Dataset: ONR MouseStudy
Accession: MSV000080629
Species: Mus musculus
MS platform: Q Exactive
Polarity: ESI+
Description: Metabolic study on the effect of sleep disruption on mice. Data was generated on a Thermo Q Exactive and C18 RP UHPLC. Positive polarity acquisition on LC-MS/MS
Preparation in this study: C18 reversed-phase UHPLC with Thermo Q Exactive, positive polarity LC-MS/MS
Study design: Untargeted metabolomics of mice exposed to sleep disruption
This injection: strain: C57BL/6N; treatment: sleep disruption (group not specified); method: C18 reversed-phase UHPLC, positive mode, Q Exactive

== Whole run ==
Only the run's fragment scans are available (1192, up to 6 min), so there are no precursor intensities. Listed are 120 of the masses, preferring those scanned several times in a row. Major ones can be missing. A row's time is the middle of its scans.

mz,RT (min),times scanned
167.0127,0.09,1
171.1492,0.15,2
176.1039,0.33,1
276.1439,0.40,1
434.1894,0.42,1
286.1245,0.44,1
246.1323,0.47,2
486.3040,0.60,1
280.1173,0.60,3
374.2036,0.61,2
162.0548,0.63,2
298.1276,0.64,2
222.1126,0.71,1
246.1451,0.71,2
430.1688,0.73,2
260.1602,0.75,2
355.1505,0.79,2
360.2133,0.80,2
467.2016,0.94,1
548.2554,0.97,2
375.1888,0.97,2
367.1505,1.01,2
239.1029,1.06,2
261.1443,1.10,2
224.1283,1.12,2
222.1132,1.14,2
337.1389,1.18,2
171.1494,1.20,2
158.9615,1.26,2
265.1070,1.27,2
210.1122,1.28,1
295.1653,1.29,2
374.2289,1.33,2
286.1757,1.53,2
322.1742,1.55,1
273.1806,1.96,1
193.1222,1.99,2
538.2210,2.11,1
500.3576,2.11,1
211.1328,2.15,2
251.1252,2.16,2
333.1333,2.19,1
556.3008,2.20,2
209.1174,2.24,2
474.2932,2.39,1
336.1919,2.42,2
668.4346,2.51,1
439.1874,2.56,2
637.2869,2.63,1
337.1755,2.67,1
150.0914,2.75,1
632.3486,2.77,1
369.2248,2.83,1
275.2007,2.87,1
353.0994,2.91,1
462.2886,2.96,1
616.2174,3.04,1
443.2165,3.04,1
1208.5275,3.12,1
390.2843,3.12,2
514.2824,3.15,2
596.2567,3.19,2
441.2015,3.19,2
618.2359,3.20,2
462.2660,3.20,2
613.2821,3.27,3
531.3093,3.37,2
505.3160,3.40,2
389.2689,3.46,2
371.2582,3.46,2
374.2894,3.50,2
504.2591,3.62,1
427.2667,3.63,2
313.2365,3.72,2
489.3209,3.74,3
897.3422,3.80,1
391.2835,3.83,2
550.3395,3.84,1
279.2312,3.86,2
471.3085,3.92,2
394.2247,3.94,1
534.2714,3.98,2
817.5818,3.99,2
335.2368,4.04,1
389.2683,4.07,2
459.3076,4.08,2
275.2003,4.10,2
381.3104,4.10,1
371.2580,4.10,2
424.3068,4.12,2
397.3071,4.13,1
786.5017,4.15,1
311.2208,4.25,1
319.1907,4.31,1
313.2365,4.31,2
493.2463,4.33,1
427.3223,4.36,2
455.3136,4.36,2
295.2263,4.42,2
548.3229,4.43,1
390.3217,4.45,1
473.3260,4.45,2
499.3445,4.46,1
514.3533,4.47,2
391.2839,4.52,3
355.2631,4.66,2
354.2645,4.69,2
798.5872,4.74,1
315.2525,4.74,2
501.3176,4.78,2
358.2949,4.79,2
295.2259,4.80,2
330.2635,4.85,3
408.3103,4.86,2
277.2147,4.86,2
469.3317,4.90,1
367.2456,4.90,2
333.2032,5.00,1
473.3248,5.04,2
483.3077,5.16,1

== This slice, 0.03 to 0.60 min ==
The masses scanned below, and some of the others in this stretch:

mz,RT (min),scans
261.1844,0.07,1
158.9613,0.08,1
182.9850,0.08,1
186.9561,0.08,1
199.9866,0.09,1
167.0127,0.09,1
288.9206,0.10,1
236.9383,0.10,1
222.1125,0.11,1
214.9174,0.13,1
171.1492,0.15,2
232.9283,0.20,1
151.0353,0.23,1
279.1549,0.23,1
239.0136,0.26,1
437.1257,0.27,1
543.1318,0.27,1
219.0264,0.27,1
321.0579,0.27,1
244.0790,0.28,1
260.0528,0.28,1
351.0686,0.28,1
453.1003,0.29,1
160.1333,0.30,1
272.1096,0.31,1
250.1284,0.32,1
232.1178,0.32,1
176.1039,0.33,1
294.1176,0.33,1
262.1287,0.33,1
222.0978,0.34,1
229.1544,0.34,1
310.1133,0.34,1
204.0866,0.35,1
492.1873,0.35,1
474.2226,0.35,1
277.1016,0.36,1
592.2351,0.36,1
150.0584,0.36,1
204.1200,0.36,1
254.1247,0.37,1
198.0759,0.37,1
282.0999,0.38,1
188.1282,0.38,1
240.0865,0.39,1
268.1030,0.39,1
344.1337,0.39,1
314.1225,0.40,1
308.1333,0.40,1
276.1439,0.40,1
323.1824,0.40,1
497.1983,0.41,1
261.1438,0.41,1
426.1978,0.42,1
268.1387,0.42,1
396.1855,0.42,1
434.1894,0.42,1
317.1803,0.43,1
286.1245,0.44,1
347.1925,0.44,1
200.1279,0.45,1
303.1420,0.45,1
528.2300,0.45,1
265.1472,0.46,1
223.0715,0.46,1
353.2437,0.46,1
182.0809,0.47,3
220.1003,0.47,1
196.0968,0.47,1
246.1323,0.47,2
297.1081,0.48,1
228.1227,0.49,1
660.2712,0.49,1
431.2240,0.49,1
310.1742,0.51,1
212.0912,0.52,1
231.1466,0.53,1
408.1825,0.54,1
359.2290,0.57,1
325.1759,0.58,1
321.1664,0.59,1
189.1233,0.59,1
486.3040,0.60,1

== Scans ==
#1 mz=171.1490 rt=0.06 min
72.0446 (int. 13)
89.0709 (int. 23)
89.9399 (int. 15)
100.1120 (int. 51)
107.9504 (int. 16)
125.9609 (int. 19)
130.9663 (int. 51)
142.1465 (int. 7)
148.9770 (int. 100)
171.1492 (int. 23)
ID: C9H19N2O+; most likely C9H18N2O as [M+H]+. No structure assigned. Some main peaks are unassigned, so the spectrum may be mixed.

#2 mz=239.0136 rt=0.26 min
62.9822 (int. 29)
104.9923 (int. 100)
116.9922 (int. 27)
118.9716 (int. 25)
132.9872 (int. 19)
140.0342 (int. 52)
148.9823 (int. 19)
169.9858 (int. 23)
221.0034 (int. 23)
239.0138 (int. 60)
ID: Neutral losses: H2O to 221.0034, C6H8O6 to 62.9822. Low-mass fragments fit 140.0342 C6H6NO3+.

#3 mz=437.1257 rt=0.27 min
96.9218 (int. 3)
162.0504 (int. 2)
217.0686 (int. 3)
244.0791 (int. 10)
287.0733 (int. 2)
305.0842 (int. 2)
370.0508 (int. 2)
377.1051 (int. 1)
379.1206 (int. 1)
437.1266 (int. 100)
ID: Ion formula probably C15H26NaO13+. Confidence 0.66.
Peaks:
  217.0686 C7H14NaO6+
  287.0733 C10H16NaO8+
  305.0842 C10H18NaO9+
  377.1051 C13H22NaO11+
  379.1206 C13H24NaO11+
  437.1266 precursor

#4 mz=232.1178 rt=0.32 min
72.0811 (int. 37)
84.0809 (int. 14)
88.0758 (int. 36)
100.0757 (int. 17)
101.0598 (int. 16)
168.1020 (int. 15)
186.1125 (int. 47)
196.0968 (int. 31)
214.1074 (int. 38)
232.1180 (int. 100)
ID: Ion formula C10H18NO5+; adduct and structure open. Confidence 0.99.
Peaks:
  72.0811 C4H10N+
  84.0809 C5H10N+
  88.0758 C4H10NO+
  100.0757 C5H10NO+
  101.0598 C5H9O2+
  168.1020 C9H14NO2+
  186.1125 C9H16NO3+
  196.0968 C10H14NO3+
  214.1074 C10H16NO4+
  232.1180 precursor

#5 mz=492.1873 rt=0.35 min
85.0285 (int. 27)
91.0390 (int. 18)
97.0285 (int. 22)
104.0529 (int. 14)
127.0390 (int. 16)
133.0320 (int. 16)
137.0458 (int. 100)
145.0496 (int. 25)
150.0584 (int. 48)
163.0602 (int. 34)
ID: Candidate ion formulas, none certain: C25H34NO5S2+ 0.09. Low-mass fragments fit 91.0390 C3H7O3+, 85.0285 C4H5O2+.

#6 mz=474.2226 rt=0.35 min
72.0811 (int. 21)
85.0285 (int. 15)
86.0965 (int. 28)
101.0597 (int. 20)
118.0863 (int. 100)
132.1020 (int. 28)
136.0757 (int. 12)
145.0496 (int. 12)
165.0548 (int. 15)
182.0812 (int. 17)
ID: Candidate ion formulas, none certain: C24H32N3O7+ 0.17. Low-mass fragments fit 118.0863 C5H12NO2+, 86.0965 C5H12N+, 85.0285 C4H5O2+, 72.0811 C4H10N+. Possible markers: 86.0965 (leucine or isoleucine immonium).

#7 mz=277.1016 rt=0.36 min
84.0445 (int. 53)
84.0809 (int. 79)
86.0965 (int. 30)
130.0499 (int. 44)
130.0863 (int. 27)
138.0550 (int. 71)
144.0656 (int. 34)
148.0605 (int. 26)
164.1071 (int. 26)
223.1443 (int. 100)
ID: Ion formula probably C10H17N2O7+. Confidence 0.89.
Peaks:
  84.0445 C4H6NO+
  84.0809 C5H10N+
  86.0965 C5H12N+
  130.0499 C5H8NO3+
  130.0863 C6H12NO2+
  138.0550 C7H8NO2+
  144.0656 C6H10NO3+
  148.0605 C5H10NO4+

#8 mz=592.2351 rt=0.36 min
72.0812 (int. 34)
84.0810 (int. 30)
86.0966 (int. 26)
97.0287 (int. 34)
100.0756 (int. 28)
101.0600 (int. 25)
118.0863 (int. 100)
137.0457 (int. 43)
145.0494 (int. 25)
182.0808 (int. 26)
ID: Low-mass fragments fit 118.0863 C5H12NO2+, 101.0600 C5H9O2+, 97.0287 C5H5O2+, 86.0966 C5H12N+, 84.0810 C5H10N+, 72.0812 C4H10N+. Possible markers: 86.0966 (leucine or isoleucine immonium), 84.0810 (lysine or pipecolate immonium).

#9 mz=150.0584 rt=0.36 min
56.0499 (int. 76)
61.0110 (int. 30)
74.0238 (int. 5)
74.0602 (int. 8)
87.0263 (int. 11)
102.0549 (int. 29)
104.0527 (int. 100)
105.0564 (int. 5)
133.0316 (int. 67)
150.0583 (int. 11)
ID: Neutral formula C5H11NO2S ([M+H]+); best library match Methionine, SMILES CSCCC(N)C(=O)O.
Peaks:
  56.0499 C3H6N+
  61.0110 C2H5S+
  74.0238 C2H4NO2+
  74.0602 C3H8NO+
  87.0263 C4H7S+
  102.0549 C4H8NO2+
  104.0527 C4H10NS+
  133.0316 C5H9O2S+
  150.0583 precursor

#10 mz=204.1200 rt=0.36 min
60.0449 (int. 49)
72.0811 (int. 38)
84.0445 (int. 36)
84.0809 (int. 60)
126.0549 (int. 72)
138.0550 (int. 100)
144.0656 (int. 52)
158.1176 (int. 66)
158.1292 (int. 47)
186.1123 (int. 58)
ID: Low-mass fragments fit 144.0656 C6H10NO3+.

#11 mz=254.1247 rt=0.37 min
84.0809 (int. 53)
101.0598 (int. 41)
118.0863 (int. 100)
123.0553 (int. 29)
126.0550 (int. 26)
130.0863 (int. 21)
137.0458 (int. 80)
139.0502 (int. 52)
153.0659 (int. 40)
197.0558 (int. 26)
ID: Candidate ion formulas, none certain: C10H16N5O3+ 0.29. Low-mass fragments fit 139.0502 C6H7N2O2+, 118.0863 C5H12NO2+, 84.0809 C5H10N+. Possible markers: 84.0809 (lysine or pipecolate immonium).

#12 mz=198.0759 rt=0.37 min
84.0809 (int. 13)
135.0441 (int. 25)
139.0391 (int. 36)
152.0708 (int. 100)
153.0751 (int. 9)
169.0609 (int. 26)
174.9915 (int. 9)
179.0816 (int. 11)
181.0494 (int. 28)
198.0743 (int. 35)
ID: C9H12NO4+; most likely C9H11NO4 as [M+H]+. No structure assigned. Confidence 0.95.
Chance of each structure for C9H11NO4 [M+H]+:
  dopa, NC(Cc1ccc(O)c(O)c1)C(=O)O (46%)
  2-amino-3-(2,4-dihydroxyphenyl)propanoic acid, NC(Cc1ccc(O)cc1O)C(=O)O (4%)
  not listed (50%)
Peaks:
  84.0809 C5H10N+
  135.0441 C8H7O2+
  139.0391 C7H7O3+
  152.0708 C8H10NO2+
  181.0494 C9H9O4+
  198.0743 precursor

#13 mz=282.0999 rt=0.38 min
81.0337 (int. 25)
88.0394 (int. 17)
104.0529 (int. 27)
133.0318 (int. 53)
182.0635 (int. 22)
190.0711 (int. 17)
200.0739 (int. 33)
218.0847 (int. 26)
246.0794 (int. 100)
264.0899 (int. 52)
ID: C10H20NO6S+; most likely C10H19NO6S as [M+H]+. No structure assigned. Confidence 0.86.
Chance of each structure for C10H19NO6S [M+H]+:
  CSCCC(NCC(=O)C(O)C(O)CO)C(=O)O (12%)
  not listed (88%)
Peaks:
  81.0337 C5H5O+
  88.0394 C3H6NO2+
  104.0529 C4H10NS+
  133.0318 C5H9O2S+
  182.0635 C9H12NOS+
  190.0711 C7H12NO5+
  200.0739 C9H14NO2S+
  218.0847 C9H16NO3S+
  246.0794 C10H16NO4S+
  264.0899 C10H18NO5S+

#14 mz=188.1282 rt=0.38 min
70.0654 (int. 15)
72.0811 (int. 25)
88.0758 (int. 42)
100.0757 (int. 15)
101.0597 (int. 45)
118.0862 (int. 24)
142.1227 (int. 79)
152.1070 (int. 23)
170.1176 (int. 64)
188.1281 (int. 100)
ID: C9H18NO3+; most likely C9H17NO3 as [M+H]+. No structure assigned. Confidence 0.82.
Peaks:
  70.0654 C4H8N+
  72.0811 C4H10N+
  88.0758 C4H10NO+
  100.0757 C5H10NO+
  101.0597 C5H9O2+
  118.0862 C5H12NO2+
  142.1227 C8H16NO+
  152.1070 C9H14NO+
  170.1176 C9H16NO2+
  188.1281 precursor

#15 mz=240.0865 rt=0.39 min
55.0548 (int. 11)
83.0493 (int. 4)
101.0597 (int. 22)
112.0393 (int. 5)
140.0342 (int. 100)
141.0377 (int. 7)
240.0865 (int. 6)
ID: Ion formula C11H14NO5+; adduct and structure open. Confidence 1.00. Class: Pyridines and derivatives.
Peaks:
  55.0548 C4H7+
  83.0493 C5H7O+
  101.0597 C5H9O2+
  112.0393 C5H6NO2+
  140.0342 C6H6NO3+
  240.0865 precursor

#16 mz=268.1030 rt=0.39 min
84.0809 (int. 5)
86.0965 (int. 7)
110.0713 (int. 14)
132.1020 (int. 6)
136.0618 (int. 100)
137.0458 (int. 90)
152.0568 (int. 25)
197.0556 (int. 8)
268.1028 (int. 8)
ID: [M+H]+ of C10H13N5O4, probably Adenosine, Nc1ncnc2c1ncn2C1OC(CO)C(O)C1O. Confidence 0.78. Class: Purine nucleosides.
Chance of each structure for C10H13N5O4 [M+H]+:
  Adenosine, Nc1ncnc2c1ncn2C1OC(CO)C(O)C1O (78%)
  not listed (22%)
Peaks:
  84.0809 C5H10N+
  110.0713 C5H8N3+
  136.0618 C5H6N5+ protonated adenine
  137.0458 C5H5N4O+
  152.0568 C5H6N5O+
  197.0556 C8H9N2O4+
  268.1028 precursor

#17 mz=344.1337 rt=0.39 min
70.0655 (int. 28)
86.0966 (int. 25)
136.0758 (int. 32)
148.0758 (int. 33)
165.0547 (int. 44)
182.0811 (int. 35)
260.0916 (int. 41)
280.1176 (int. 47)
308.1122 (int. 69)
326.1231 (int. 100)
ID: C15H22NO8+; most likely C15H21NO8 as [M+H]+. No structure assigned. Confidence 0.91. Class: Carboxylic acids and derivatives.
Chance of each structure for C15H21NO8 [M+H]+:
  N-(1-deoxy-fructopyranos-1-yl)-tyrosine betaine, O=C(O)C(Cc1ccc(O)cc1)NCC1(O)OCC(O)C(O)C1O (18%)
  N-Fructosyl tyrosine, O=C(O)C(Cc1ccc(O)cc1)NCC1(O)OC(CO)C(O)C1O (17%)
  O=C(O)C(Cc1ccc(O)cc1)NCC(=O)C(O)C(O)C(O)CO (3%)
  not listed (62%)
Peaks:
  70.0655 C4H8N+
  86.0966 C5H12N+
  136.0758 C8H10NO+
  148.0758 C9H10NO+
  165.0547 C9H9O3+
  182.0811 C9H12NO3+
  260.0916 C14H14NO4+
  280.1176 C14H18NO5+
  308.1122 C15H18NO6+
  326.1231 C15H20NO7+

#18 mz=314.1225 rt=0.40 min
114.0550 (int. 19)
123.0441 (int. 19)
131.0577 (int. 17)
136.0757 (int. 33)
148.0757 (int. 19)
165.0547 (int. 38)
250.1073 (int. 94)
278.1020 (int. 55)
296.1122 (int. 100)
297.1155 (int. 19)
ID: C14H20NO7+; most likely C14H19NO7 as [M+H]+. No structure assigned. Confidence 1.00.
Chance of each structure for C14H19NO7 [M+H]+:
  O=C(O)C(Cc1ccc(O)cc1)NCC1(O)OCC(O)C1O (in silico) (13%)
  O=C(O)C(Cc1ccc(O)cc1)NCC(=O)C(O)C(O)CO (in silico) (6%)
  not listed (81%)
Peaks:
  114.0550 C5H8NO2+
  123.0441 C7H7O2+
  136.0757 C8H10NO+
  148.0757 C9H10NO+
  165.0547 C9H9O3+
  250.1073 C13H16NO4+
  278.1020 C14H16NO5+
  296.1122 C14H18NO6+

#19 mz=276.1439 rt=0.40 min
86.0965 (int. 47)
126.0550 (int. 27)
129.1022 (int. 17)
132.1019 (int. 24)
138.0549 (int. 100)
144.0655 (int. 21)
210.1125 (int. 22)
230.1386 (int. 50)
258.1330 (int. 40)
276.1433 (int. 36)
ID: Ion formula C12H22NO6+; adduct and structure open. This scan alone may not settle the call. Confidence 0.98.
Chance of each structure:
  CC(=O)NC1C(OC2CCC2)OC(CO)C(O)C1O as [M+H]+ (16%)
  CC(C)CC(NC(C=O)C(O)C(O)C(O)CO)C(=O)O as [M+H-H2O]+ (8%)
  not listed (76%)
Peaks:
  86.0965 C5H12N+
  126.0550 C6H8NO2+
  132.1019 C6H14NO2+
  138.0549 C7H8NO2+
  144.0655 C6H10NO3+
  210.1125 C11H16NO3+
  230.1386 C11H20NO4+
  258.1330 C12H20NO5+
  276.1433 precursor

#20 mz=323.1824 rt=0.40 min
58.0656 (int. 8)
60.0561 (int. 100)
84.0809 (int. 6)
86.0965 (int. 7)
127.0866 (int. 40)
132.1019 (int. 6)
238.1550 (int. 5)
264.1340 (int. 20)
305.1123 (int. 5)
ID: Ion formula probably C14H23N6O3+. Confidence 0.58.
Peaks:
  58.0656 C3H8N+
  84.0809 C5H10N+
  86.0965 C5H12N+
  127.0866 C6H11N2O+
  132.1019 C6H14NO2+
  238.1550 C12H20N3O2+
  264.1340 C13H18N3O3+

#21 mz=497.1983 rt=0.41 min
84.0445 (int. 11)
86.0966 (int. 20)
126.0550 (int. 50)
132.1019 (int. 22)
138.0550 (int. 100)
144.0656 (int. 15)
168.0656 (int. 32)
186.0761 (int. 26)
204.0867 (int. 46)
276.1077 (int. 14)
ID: Likely (NAG)(NAM)-None, CC(=O)NC1C(OC2C(CO)OC(O)C(NC(C)=O)C2OC(C)C(=O)O)OC(CO)C(O)C1O or a close isomer (C19H32N2O13, [M+H]+). Confidence 0.75. Class: Organooxygen compounds.
Chance of each structure for C19H32N2O13 [M+H]+:
  (NAG)(NAM)-None, CC(=O)NC1C(OC2C(CO)OC(O)C(NC(C)=O)C2OC(C)C(=O)O)OC(CO)C(O)C1O (23%)
  beta-MurNAc-(1->4)-GlcpNAc, CC(=O)NC1C(O)OC(CO)C(OC2OC(CO)C(O)C(OC(C)C(=O)O)C2NC(C)=O)C1O (15%)
  not listed (62%)
Peaks:
  84.0445 C4H6NO+
  86.0966 C5H12N+
  126.0550 C6H8NO2+
  132.1019 C6H14NO2+
  138.0550 C7H8NO2+
  144.0656 C6H10NO3+
  168.0656 C8H10NO3+
  186.0761 C8H12NO4+
  204.0867 C8H14NO5+
  276.1077 C11H18NO7+

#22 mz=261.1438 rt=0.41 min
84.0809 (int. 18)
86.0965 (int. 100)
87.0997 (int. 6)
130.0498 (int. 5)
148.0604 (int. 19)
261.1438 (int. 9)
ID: Leu-Glu, C11H20N2O5, [M+H]+, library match (level 2). SMILES CC(C)CC(N)C(=O)NC(CCC(=O)O)C(=O)O Regioisomers cannot be ruled out by MS2. Class: Organic acids and derivatives > Carboxylic acids and derivatives.
Peaks:
  84.0809 C5H10N+
  86.0965 C5H12N+
  130.0498 C5H8NO3+
  148.0604 C5H10NO4+
  261.1438 precursor

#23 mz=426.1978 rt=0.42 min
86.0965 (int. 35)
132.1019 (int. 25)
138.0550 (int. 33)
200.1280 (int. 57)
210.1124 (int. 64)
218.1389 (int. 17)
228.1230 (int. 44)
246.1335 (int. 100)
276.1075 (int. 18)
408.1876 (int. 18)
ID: C17H32NO11+; most likely C17H31NO11 as [M+H]+. No structure assigned. Confidence 0.89.
Peaks:
  86.0965 C5H12N+
  132.1019 C6H14NO2+
  138.0550 C7H8NO2+
  200.1280 C10H18NO3+
  210.1124 C11H16NO3+
  218.1389 C10H20NO4+
  228.1230 C11H18NO4+
  246.1335 C11H20NO5+
  276.1075 C11H18NO7+
  408.1876 C17H30NO10+

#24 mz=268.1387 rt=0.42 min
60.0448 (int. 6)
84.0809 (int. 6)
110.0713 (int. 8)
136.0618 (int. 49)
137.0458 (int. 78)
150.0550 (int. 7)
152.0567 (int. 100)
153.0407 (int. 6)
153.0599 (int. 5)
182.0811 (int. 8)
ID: Ion formula probably C11H18N5O3+. This scan alone may not settle the call. Confidence 0.65.
Peaks:
  60.0448 C2H6NO+
  84.0809 C5H10N+
  110.0713 C5H8N3+
  136.0618 C5H6N5+
  137.0458 C5H5N4O+
  150.0550 C8H8NO2+
  152.0567 C5H6N5O+
  153.0407 C5H5N4O2+
  182.0811 C9H12NO3+

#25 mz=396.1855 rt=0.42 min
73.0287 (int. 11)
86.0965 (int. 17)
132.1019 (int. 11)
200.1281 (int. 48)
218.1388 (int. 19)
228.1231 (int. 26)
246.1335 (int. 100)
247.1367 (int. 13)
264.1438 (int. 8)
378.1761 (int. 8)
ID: Ion formula probably C15H27N5NaO6+. Another ion of the same compound would help confirm this. Confidence 0.82.
Peaks:
  73.0287 C3H5O2+
  86.0965 C5H12N+
  132.1019 C6H14NO2+
  200.1281 C10H18NO3+
  378.1761 C15H25N5NaO5+

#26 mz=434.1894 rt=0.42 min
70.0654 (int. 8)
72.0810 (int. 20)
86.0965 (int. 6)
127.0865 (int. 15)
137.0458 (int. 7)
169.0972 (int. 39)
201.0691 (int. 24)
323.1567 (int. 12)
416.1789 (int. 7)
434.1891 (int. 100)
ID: C17H32N5O4S2+; most likely C17H31N5O4S2 as [M+H]+. No structure assigned. Confidence 0.86. Class: Carboxylic acids and derivatives.
Peaks:
  70.0654 C4H8N+
  72.0810 C4H10N+
  86.0965 C5H12N+
  127.0865 C6H11N2O+
  169.0972 C8H13N2O2+
  323.1567 C12H27N4O2S2+
  416.1789 C17H30N5O3S2+
  434.1891 precursor

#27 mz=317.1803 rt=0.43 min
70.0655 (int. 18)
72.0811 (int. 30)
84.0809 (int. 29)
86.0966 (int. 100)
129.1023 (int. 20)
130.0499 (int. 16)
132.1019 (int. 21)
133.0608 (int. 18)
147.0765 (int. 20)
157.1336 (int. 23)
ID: C13H25N4O5+; most likely C13H24N4O5 as [M+H]+. No structure assigned. Confidence 0.96.
Peaks:
  70.0655 C4H8N+
  72.0811 C4H10N+
  84.0809 C5H10N+
  86.0966 C5H12N+
  129.1023 C6H13N2O+
  130.0499 C5H8NO3+
  132.1019 C6H14NO2+
  133.0608 C4H9N2O3+
  147.0765 C5H11N2O3+
  157.1336 C8H17N2O+

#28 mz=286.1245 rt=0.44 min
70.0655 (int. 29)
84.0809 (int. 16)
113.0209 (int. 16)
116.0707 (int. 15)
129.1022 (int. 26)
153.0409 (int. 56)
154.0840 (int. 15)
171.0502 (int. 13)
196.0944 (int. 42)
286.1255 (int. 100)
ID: Ion formula probably C11H21NNaO6+. Another ion of the same compound would help confirm this. Confidence 0.82.
Peaks:
  70.0655 C4H8N+
  84.0809 C5H10N+
  113.0209 C3H6NaO3+
  116.0707 C5H10NO2+
  154.0840 C6H13NNaO2+
  196.0944 C8H15NNaO3+
  286.1255 precursor

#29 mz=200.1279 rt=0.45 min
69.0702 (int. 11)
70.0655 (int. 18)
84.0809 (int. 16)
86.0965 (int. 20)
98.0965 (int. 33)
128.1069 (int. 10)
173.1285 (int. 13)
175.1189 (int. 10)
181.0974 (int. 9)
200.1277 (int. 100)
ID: Ion formula C10H18NO3+; adduct and structure open. Confidence 0.99.
Peaks:
  69.0702 C5H9+
  70.0655 C4H8N+
  84.0809 C5H10N+
  86.0965 C5H12N+
  98.0965 C6H12N+
  128.1069 C7H14NO+
  200.1277 precursor

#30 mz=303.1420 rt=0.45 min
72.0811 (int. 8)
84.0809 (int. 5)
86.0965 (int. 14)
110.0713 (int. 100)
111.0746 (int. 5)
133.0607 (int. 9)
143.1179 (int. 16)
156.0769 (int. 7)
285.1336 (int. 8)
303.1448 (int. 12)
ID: Low-mass fragments fit 86.0965 C5H12N+, 72.0811 C4H10N+.

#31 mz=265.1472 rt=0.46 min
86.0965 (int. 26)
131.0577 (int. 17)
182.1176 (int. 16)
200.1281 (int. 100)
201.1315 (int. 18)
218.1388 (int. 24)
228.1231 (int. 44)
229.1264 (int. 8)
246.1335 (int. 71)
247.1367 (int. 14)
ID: C11H22NO6+; most likely C11H21NO6 as [M+H]+. No structure assigned. Confidence 0.87. Class: Carboxylic acids and derivatives. The selected precursor is its M+1 isotope peak.

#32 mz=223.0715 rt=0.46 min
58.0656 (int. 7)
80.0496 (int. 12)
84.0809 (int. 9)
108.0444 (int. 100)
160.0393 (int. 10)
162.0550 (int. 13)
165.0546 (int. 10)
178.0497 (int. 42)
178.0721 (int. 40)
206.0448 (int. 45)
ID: C10H11N2O4+; most likely C10H10N2O4 as [M+H]+. No structure assigned. Confidence 0.71.
Peaks:
  80.0496 C5H6N+
  108.0444 C6H6NO+
  160.0393 C9H6NO2+
  162.0550 C9H8NO2+
  165.0546 C9H9O3+
  178.0497 C9H8NO3+
  206.0448 C10H8NO4+

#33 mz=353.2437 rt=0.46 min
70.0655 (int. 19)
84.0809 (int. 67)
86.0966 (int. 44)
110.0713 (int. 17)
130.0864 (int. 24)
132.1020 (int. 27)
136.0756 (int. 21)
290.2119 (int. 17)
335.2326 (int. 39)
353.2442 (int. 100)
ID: C19H33N2O4+; most likely C19H32N2O4 as [M+H]+. No structure assigned. Confidence 0.79.
Peaks:
  70.0655 C4H8N+
  84.0809 C5H10N+
  86.0966 C5H12N+
  130.0864 C6H12NO2+
  132.1020 C6H14NO2+
  136.0756 C8H10NO+
  290.2119 C18H28NO2+
  335.2326 C19H31N2O3+
  353.2442 precursor

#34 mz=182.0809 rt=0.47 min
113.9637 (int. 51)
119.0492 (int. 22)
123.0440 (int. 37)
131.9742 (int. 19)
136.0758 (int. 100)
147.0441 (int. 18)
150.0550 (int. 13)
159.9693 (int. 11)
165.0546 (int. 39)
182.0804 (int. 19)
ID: [M+H]+ of C9H11NO3: Tyrosine, NC(Cc1ccc(O)cc1)C(=O)O. Confidence 0.91. Class: Carboxylic acids and derivatives.
Chance of each structure for C9H11NO3 [M+H]+:
  Tyrosine, NC(Cc1ccc(O)cc1)C(=O)O (91%)
  not listed (9%)
Peaks:
  119.0492 C8H7O+
  123.0440 C7H7O2+
  136.0758 C8H10NO+ tyrosine immonium
  147.0441 C9H7O2+
  150.0550 C8H8NO2+
  165.0546 C9H9O3+
  182.0804 precursor

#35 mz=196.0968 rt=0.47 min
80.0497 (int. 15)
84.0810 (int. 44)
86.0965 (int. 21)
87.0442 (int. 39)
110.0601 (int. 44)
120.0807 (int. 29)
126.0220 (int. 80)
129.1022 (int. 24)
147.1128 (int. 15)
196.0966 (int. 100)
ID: C10H14NO3+; most likely C10H13NO3 as [M+H]+. No structure assigned. Confidence 0.83.
Peaks:
  80.0497 C5H6N+
  84.0810 C5H10N+
  87.0442 C4H7O2+
  110.0601 C6H8NO+
  120.0807 C8H10N+
  196.0966 precursor

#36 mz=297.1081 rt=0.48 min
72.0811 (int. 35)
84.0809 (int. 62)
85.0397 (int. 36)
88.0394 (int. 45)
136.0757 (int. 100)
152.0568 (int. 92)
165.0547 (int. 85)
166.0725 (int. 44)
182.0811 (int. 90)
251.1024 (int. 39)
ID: Likely Aspartyltyrosine, NC(CC(=O)O)C(=O)NC(Cc1ccc(O)cc1)C(=O)O or a close isomer (C13H16N2O6, [M+H]+). Confidence 0.76. Class: Carboxylic acids and derivatives.
Peaks:
  72.0811 C4H10N+
  84.0809 C5H10N+
  85.0397 C3H5N2O+
  88.0394 C3H6NO2+
  136.0757 C8H10NO+
  165.0547 C9H9O3+
  182.0811 C9H12NO3+
  251.1024 C12H15N2O4+

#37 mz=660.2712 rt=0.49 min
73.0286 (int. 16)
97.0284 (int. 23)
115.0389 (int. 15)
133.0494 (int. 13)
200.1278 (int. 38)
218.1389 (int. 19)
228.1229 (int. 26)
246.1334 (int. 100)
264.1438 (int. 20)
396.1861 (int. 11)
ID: Candidate ion formulas, none certain: C26H46NO18+ 0.86. If C26H46NO18+: assigned product ions: 396.1861 C16H30NO10+, 264.1438 C11H22NO6+, 246.1334 C11H20NO5+, 228.1229 C11H18NO4+, 218.1389 C10H20NO4+, 200.1278 C10H18NO3+, 133.0494 C5H9O4+, 115.0389 C5H7O3+, 97.0284 C5H5O2+, 73.0286 C3H5O2+.

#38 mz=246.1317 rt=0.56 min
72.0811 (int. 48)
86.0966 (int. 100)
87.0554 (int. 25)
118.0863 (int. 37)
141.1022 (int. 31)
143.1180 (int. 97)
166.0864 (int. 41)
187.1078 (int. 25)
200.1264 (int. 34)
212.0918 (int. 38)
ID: C11H20NO5+; most likely C11H19NO5 as [M+H]+. No structure assigned. Confidence 0.82. Class: Carboxylic acids and derivatives.
Peaks:
  72.0811 C4H10N+
  86.0966 C5H12N+
  118.0863 C5H12NO2+
  166.0864 C9H12NO2+
  212.0918 C10H14NO4+

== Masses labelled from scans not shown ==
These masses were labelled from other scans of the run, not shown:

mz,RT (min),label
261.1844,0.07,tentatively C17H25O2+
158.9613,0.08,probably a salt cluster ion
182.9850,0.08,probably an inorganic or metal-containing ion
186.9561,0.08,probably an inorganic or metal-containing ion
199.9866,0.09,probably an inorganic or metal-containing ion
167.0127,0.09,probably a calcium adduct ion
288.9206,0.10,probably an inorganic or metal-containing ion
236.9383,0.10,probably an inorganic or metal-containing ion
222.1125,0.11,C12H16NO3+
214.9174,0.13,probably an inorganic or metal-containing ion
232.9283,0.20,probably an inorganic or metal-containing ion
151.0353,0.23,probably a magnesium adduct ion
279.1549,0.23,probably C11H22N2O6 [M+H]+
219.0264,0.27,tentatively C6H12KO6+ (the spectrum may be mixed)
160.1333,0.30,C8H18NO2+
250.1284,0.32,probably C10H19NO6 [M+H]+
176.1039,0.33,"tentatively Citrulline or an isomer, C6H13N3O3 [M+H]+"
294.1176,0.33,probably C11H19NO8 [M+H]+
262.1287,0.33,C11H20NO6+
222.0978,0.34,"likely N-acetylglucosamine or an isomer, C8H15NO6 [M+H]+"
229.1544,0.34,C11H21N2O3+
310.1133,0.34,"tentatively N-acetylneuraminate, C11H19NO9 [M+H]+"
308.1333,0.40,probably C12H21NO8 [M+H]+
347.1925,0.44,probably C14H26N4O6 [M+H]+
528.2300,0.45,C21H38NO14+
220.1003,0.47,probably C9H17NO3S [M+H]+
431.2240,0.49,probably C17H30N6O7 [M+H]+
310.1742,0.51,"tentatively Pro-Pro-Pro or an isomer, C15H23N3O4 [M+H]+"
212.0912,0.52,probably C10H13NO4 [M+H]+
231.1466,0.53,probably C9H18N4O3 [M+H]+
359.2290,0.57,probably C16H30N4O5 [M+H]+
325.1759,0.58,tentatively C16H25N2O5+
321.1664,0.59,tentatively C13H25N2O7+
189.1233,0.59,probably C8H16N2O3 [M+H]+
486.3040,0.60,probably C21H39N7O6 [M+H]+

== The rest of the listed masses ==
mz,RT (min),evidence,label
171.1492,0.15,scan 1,probably C9H18N2O [M+H]+ (the spectrum may be mixed)
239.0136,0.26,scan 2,not assigned
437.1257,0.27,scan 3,tentatively C15H26NaO13+
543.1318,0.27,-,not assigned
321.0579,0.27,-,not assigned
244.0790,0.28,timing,probably [M+Na]+ of the molecule that gives 222.0978 (likely N-acetylglucosamine or an isomer)
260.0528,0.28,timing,probably [M+K]+ of the molecule that gives 222.0978 (likely N-acetylglucosamine or an isomer)
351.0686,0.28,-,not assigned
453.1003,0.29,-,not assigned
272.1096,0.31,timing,probably [M+Na]+ of the molecule that gives 250.1284 (C10H19NO6)
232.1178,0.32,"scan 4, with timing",probably [M+H-H2O]+ of the molecule that gives 250.1284 (C10H19NO6)
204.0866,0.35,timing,probably [M+H-H2O]+ of the molecule that gives 222.0978 (likely N-acetylglucosamine or an isomer)
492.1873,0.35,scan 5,not assigned
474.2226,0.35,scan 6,not assigned
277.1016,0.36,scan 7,tentatively C10H17N2O7+
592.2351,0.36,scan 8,not assigned
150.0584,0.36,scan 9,"putatively Methionine, C5H11NO2S [M+H]+"
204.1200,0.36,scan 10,not assigned
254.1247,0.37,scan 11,not assigned
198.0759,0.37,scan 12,probably C9H11NO4 [M+H]+
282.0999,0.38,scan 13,probably C10H19NO6S [M+H]+
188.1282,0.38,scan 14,probably C9H17NO3 [M+H]+
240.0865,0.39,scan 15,C11H14NO5+
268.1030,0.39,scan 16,"likely Adenosine, C10H13N5O4 [M+H]+"
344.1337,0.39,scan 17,probably C15H21NO8 [M+H]+
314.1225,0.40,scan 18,probably C14H19NO7 [M+H]+
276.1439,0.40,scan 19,probably C12H22NO6+
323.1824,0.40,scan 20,tentatively C14H23N6O3+
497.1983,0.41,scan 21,"likely (NAG)(NAM)-None or an isomer, C19H32N2O13 [M+H]+"
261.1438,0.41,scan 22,"putatively Leu-Glu or an isomer, C11H20N2O5 [M+H]+"
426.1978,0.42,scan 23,probably C17H31NO11 [M+H]+
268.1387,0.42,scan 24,tentatively C11H18N5O3+
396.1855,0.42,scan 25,tentatively C15H27N5NaO6+
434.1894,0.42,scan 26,probably C17H31N5O4S2 [M+H]+
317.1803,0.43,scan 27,probably C13H24N4O5 [M+H]+
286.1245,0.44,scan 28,tentatively C11H21NNaO6+
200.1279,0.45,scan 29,C10H18NO3+
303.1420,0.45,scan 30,not assigned
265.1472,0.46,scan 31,perhaps an isotope peak of C11H22NO6+
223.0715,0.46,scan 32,probably C10H10N2O4 [M+H]+
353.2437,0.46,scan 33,probably C19H32N2O4 [M+H]+
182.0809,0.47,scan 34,"Tyrosine, C9H11NO3 [M+H]+"
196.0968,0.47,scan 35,probably C10H13NO3 [M+H]+
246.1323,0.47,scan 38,probably C11H19NO5 [M+H]+
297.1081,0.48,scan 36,"likely Aspartyltyrosine or an isomer, C13H16N2O6 [M+H]+"
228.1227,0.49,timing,probably [M+H-H2O]+ of the molecule that gives 246.1323 (C11H19NO5)
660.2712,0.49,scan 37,not assigned
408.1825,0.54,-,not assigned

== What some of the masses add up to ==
- At 0.32 min, 3 masses probably come from one molecule, C10H19NO6: 250.1284 [M+H]+, 272.1096 [M+Na]+ and 232.1178 [M+H-H2O]+.
- At 0.34 min, 4 masses probably come from one molecule, likely N-acetylglucosamine or an isomer (C8H15NO6): 222.0978 [M+H]+, 244.0790 [M+Na]+, 260.0528 [M+K]+ and 204.0866 [M+H-H2O]+.
- At 0.47 min, 2 masses probably come from one molecule, C11H19NO5: 246.1323 [M+H]+ and 228.1227 [M+H-H2O]+.